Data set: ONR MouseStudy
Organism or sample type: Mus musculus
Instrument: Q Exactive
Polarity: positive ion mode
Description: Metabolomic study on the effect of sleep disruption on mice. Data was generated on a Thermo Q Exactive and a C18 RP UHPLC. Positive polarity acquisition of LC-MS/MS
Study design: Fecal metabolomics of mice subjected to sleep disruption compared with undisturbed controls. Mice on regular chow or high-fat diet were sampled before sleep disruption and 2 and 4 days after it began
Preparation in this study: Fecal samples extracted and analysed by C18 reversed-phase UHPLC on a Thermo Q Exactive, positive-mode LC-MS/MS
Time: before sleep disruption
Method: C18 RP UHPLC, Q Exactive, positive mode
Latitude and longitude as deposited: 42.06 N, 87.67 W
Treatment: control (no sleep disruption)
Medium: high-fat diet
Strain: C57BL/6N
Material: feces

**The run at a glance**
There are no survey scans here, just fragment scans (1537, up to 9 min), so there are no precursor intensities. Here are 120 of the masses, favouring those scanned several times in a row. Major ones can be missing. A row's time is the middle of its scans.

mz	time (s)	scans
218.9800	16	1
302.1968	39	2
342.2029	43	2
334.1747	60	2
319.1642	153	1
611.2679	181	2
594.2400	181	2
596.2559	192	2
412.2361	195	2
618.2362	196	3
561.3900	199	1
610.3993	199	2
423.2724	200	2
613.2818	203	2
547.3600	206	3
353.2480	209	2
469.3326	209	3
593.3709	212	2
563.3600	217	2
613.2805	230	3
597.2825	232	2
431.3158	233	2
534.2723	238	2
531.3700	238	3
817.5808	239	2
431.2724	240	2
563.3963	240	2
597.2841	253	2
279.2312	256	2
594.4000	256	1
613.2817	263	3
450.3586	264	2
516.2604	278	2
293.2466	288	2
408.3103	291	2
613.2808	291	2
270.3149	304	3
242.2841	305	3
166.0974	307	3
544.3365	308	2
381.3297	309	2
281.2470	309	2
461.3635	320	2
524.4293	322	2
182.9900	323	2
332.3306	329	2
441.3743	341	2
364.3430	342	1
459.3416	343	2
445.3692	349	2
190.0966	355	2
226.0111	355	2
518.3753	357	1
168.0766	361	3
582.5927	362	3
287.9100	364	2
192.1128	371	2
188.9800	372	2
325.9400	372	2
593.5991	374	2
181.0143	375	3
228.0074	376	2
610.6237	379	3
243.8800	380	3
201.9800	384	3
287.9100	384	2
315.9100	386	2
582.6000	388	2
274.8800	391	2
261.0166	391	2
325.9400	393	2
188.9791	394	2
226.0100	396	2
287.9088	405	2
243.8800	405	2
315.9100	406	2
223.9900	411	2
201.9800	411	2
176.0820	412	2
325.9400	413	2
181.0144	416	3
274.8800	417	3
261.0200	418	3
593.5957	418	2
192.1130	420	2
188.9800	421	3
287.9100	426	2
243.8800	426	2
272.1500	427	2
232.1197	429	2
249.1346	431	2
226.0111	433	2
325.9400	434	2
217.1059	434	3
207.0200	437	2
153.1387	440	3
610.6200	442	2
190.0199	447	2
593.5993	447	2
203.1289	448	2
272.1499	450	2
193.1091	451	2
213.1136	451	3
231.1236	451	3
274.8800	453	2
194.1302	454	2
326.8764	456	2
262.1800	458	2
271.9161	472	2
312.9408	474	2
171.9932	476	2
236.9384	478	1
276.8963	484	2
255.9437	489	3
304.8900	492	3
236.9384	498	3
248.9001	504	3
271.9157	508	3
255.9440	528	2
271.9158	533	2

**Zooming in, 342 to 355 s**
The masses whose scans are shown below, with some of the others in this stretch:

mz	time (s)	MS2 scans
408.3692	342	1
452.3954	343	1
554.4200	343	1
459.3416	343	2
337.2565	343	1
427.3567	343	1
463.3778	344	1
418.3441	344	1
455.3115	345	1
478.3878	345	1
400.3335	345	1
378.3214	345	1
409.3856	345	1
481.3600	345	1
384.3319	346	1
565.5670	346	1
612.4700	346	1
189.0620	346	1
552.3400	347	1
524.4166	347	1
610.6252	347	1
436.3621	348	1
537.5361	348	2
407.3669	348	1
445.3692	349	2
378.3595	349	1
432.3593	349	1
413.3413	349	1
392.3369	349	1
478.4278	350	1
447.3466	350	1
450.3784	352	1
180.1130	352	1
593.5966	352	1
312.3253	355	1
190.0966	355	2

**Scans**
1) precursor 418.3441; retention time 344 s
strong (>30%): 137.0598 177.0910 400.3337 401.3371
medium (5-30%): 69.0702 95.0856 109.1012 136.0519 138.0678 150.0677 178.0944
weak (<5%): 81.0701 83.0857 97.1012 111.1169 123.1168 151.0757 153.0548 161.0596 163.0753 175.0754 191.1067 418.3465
Mass differences fit H2O to 400.3337. Fragments with one fitting formula: 109.1012 C8H13+, 95.0856 C7H11+, 69.0702 C5H9+. No confident formula. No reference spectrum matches.

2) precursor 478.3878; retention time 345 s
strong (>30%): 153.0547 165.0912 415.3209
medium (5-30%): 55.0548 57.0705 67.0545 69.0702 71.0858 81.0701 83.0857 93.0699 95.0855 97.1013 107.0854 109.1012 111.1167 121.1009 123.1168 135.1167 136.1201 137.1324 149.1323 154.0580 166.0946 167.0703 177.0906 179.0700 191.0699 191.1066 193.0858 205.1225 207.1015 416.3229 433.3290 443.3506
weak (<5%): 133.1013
Mass differences fit H2O + NH3 to 443.3506. Fragments with one fitting formula: 153.0547 C8H9O3+, 149.1323 C11H17+, 137.1324 C10H17+, 135.1167 C10H15+, 123.1168 C9H15+, 121.1009 C9H13+, 111.1167 C8H15+, 109.1012 C8H13+, 107.0854 C8H11+, 97.1013 C7H13+, 95.0855 C7H11+, 93.0699 C7H9+, 83.0857 C6H11+, 81.0701 C6H9+, 71.0858 C5H11+, 69.0702 C5H9+, 67.0545 C5H7+, 57.0705 C4H9+, 55.0548 C4H7+. No confident formula. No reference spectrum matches.

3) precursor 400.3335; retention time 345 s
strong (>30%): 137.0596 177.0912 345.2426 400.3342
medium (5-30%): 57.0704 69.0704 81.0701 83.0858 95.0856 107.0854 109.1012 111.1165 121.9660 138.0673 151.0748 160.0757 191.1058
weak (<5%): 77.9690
Fragments with one fitting formula: 111.1165 C8H15+, 109.1012 C8H13+, 107.0854 C8H11+, 95.0856 C7H11+, 83.0858 C6H11+, 81.0701 C6H9+, 69.0704 C5H9+, 57.0704 C4H9+. No confident formula. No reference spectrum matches.

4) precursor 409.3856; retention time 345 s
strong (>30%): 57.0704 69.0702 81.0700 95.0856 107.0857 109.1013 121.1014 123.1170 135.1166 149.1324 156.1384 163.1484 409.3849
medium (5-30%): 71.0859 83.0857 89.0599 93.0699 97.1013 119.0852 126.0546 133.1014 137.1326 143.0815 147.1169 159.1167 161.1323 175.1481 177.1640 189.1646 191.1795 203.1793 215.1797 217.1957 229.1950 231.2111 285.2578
Composition C30H49+; not identified further.
Peak formulas, by exact mass: 57.0704 C4H9+; 69.0702 C5H9+; 71.0859 C5H11+; 81.0700 C6H9+; 83.0857 C6H11+; 93.0699 C7H9+; 95.0856 C7H11+; 97.1013 C7H13+; 107.0857 C8H11+; 109.1013 C8H13+; 119.0852 C9H11+; 121.1014 C9H13+; 123.1170 C9H15+; 133.1014 C10H13+; 135.1166 C10H15+; 137.1326 C10H17+; 147.1169 C11H15+; 149.1324 C11H17+; 159.1167 C12H15+; 161.1323 C12H17+; 163.1484 C12H19+; 175.1481 C13H19+; 177.1640 C13H21+; 189.1646 C14H21+; 191.1795 C14H23+; 203.1793 C15H23+; 215.1797 C16H23+; 217.1957 C16H25+; 229.1950 C17H25+; 231.2111 C17H27+; 285.2578 C21H33+; 409.3849 C30H49+ precursor

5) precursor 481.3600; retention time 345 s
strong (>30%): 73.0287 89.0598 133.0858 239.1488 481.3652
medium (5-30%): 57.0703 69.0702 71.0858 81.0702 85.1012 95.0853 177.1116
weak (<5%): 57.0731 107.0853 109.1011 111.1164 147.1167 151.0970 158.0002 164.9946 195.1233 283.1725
Fragments with one fitting formula: 147.1167 C11H15+, 111.1164 C8H15+, 109.1011 C8H13+, 107.0853 C8H11+, 95.0853 C7H11+, 89.0598 C4H9O2+, 85.1012 C6H13+, 81.0702 C6H9+, 73.0287 C3H5O2+, 71.0858 C5H11+, 69.0702 C5H9+, 57.0703 C4H9+. Often a marker: 89.0598 (polyethylene glycol unit); isomers are possible. No confident formula. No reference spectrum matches.

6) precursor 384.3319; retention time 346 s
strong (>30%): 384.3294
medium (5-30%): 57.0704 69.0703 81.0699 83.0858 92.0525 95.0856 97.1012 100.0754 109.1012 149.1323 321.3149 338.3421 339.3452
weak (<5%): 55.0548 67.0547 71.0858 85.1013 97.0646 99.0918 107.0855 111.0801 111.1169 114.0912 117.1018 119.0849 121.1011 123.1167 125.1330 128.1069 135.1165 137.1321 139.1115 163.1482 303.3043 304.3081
Fragments with one fitting formula: 163.1482 C12H19+, 149.1323 C11H17+, 137.1321 C10H17+, 135.1165 C10H15+, 125.1330 C9H17+, 123.1167 C9H15+, 121.1011 C9H13+, 119.0849 C9H11+, 117.1018 C5H13N2O+, 111.1169 C8H15+, 109.1012 C8H13+, 107.0855 C8H11+, 99.0918 C5H11N2+, 97.1012 C7H13+, 95.0856 C7H11+, 85.1013 C6H13+, 83.0858 C6H11+, 81.0699 C6H9+, 71.0858 C5H11+, 69.0703 C5H9+, 67.0547 C5H7+, 57.0704 C4H9+, 55.0548 C4H7+. No confident formula. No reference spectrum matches.

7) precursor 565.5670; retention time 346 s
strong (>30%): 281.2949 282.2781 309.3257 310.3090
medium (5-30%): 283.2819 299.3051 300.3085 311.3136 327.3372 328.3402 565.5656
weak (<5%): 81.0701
Likely N-[2-(hexadecanoylamino)ethyl]octadecanamide, CCCCCCCCCCCCCCCCCC(=O)NCCNC(=O)CCCCCCCCCCCCCCC or a close isomer (C36H72N2O2, [M+H]+). Likely class: Fatty Acyls.
Peak formulas, by exact mass: 81.0701 C6H9+; 281.2949 C18H37N2+; 282.2781 C18H36NO+; 299.3051 C18H39N2O+; 309.3257 C20H41N2+; 310.3090 C20H40NO+; 327.3372 C20H43N2O+; 565.5656 C36H73N2O2+ precursor

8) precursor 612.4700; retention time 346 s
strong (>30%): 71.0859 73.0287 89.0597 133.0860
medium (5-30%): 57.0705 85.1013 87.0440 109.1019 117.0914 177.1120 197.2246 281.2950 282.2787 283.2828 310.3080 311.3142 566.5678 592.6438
Tentative composition C31H66NO10+. This scan alone may not settle the call.
Peak formulas, by exact mass: 57.0705 C4H9+; 71.0859 C5H11+; 73.0287 C3H5O2+; 85.1013 C6H13+; 87.0440 C4H7O2+; 89.0597 C4H9O2+; 109.1019 C8H13+; 117.0914 C6H13O2+; 133.0860 C6H13O3+; 177.1120 C8H17O4+; 282.2787 C18H36NO+

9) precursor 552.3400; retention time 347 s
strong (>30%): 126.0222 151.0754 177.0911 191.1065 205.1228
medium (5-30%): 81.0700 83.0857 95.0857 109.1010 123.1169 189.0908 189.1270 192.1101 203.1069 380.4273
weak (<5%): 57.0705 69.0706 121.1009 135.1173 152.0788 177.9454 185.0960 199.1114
Fragments with one fitting formula: 123.1169 C9H15+, 109.1010 C8H13+, 95.0857 C7H11+, 83.0857 C6H11+, 81.0700 C6H9+. No confident formula. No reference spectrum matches.

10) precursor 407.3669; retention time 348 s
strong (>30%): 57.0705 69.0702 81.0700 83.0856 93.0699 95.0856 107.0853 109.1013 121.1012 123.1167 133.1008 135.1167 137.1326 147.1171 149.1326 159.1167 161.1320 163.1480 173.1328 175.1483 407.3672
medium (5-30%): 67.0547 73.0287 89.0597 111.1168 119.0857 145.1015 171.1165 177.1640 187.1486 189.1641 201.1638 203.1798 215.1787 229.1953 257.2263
Composition C30H47+; not identified further.
Peak formulas, by exact mass: 57.0705 C4H9+; 67.0547 C5H7+; 69.0702 C5H9+; 81.0700 C6H9+; 83.0856 C6H11+; 93.0699 C7H9+; 95.0856 C7H11+; 107.0853 C8H11+; 109.1013 C8H13+; 111.1168 C8H15+; 119.0857 C9H11+; 121.1012 C9H13+; 123.1167 C9H15+; 133.1008 C10H13+; 135.1167 C10H15+; 137.1326 C10H17+; 145.1015 C11H13+; 147.1171 C11H15+; 149.1326 C11H17+; 159.1167 C12H15+; 161.1320 C12H17+; 163.1480 C12H19+; 171.1165 C13H15+; 173.1328 C13H17+; 175.1483 C13H19+; 177.1640 C13H21+; 187.1486 C14H19+; 189.1641 C14H21+; 201.1638 C15H21+; 203.1798 C15H23+; 215.1787 C16H23+; 229.1953 C17H25+; 257.2263 C19H29+; 407.3672 C30H47+ precursor

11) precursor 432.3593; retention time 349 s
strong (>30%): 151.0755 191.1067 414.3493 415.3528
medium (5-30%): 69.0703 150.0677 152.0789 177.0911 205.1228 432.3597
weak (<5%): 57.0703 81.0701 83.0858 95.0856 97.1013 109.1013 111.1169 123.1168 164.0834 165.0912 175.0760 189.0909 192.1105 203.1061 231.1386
Mass differences fit H2O to 414.3493. Fragments with one fitting formula: 69.0703 C5H9+. No confident formula. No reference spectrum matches.

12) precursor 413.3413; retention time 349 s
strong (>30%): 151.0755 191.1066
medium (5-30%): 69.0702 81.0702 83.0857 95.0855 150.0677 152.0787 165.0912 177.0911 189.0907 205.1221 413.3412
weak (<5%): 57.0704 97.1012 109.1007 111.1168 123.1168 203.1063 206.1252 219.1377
Tentatively CC(C)=CCCC(C)CCCC(C)=CCCC1(C)CCc2cc(O)c(C)c(C)c2O1 or a related isomer (C28H44O2, [M+H]+). Likely class: Prenol lipids.
Peak formulas, by exact mass: 69.0702 C5H9+; 81.0702 C6H9+; 83.0857 C6H11+; 95.0855 C7H11+; 151.0755 C9H11O2+; 165.0912 C10H13O2+; 177.0911 C11H13O2+; 189.0907 C12H13O2+; 191.1066 C12H15O2+; 205.1221 C13H17O2+; 413.3412 C28H45O2+ precursor
Ranked candidates for C28H44O2 [M+H]+: CC(C)=CCCC(C)CCCC(C)=CCCC1(C)CCc2cc(O)c(C)c(C)c2O1 31%; CC(=CCCC1(C)CCc2c(C)c(O)cc(C)c2O1)CCC=C(C)CCCC(C)C 18%; C=CC(C(C)CCC=C(C)CCCC(C)C)C1(C)CCc2c(C)c(O)cc(C)c2O1 4%; other 47%

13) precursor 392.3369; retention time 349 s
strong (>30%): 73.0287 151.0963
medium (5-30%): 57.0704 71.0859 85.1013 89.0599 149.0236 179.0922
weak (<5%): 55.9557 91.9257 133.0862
Tentative composition C21H46NO5+.
Peak formulas, by exact mass: 57.0704 C4H9+; 71.0859 C5H11+; 73.0287 C3H5O2+; 85.1013 C6H13+; 151.0963 C6H15O4+; 179.0922 C7H15O5+

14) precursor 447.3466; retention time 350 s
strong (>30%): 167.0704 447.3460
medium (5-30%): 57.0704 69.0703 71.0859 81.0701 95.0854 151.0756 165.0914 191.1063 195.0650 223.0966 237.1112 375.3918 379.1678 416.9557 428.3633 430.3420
Tentative composition C28H47O4+. This scan alone may not settle the call.
Peak formulas, by exact mass: 57.0704 C4H9+; 69.0703 C5H9+; 71.0859 C5H11+; 81.0701 C6H9+; 95.0854 C7H11+; 151.0756 C9H11O2+; 165.0914 C10H13O2+; 167.0704 C9H11O3+; 191.1063 C12H15O2+; 195.0650 C10H11O4+; 223.0966 C12H15O4+; 237.1112 C13H17O4+; 430.3420 C28H46O3+•; 447.3460 C28H47O4+ precursor

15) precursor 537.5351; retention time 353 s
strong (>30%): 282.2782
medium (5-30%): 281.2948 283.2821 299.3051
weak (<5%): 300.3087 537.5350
Tentatively N-[2-(hexadecanoylamino)ethyl]hexadecanamide, CCCCCCCCCCCCCCCC(=O)NCCNC(=O)CCCCCCCCCCCCCCC or a related isomer (C34H68N2O2, [M+H]+). Likely class: Fatty Acyls.
Peak formulas, by exact mass: 281.2948 C18H37N2+; 282.2782 C18H36NO+; 299.3051 C18H39N2O+; 537.5350 C34H69N2O2+ precursor

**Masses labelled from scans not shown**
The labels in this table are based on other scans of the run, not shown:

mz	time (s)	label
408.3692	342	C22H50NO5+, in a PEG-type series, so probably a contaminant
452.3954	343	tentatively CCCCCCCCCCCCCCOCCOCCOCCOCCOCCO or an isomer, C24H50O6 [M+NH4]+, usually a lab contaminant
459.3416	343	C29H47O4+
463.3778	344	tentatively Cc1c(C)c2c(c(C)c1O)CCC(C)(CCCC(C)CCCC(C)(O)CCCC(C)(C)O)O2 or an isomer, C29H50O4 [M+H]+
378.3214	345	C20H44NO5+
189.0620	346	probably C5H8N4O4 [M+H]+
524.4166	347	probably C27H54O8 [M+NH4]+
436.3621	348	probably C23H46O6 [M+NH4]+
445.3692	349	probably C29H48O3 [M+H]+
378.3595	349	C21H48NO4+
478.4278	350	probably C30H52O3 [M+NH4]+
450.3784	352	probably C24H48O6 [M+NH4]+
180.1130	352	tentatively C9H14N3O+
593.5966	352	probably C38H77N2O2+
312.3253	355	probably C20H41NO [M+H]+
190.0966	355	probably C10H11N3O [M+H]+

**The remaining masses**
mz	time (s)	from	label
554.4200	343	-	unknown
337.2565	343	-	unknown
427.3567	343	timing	probably [M+H-2H2O]+ of the molecule that gives 463.3778 (C29H50O4)
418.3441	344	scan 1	unknown
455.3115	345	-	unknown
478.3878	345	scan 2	unknown
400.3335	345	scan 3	unknown
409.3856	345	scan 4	C30H49+
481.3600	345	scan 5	unknown
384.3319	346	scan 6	unknown
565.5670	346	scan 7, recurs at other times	likely N-[2-(hexadecanoylamino)ethyl]octadecanamide or an isomer, C36H72N2O2 [M+H]+, usually a lab contaminant (perhaps background, or a peak's tail)
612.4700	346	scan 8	tentatively C31H66NO10+
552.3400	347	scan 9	unknown
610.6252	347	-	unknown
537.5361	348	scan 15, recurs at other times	tentatively N-[2-(hexadecanoylamino)ethyl]hexadecanamide or an isomer, C34H68N2O2 [M+H]+, usually a lab contaminant (perhaps background, or a peak's tail)
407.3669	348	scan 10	C30H47+
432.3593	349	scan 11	unknown
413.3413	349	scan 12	tentatively CC(C)=CCCC(C)CCCC(C)=CCCC1(C)CCc2cc(O)c(C)c(C)c2O1 or an isomer, C28H44O2 [M+H]+
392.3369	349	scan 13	tentatively C21H46NO5+
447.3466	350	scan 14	tentatively C28H47O4+

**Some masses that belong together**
- At 344 s, 2 masses probably come from one molecule, tentatively Cc1c(C)c2c(c(C)c1O)CCC(C)(CCCC(C)CCCC(C)(O)CCCC(C)(C)O)O2 or an isomer (C29H50O4): 463.3778 [M+H]+ and 427.3567 [M+H-2H2O]+.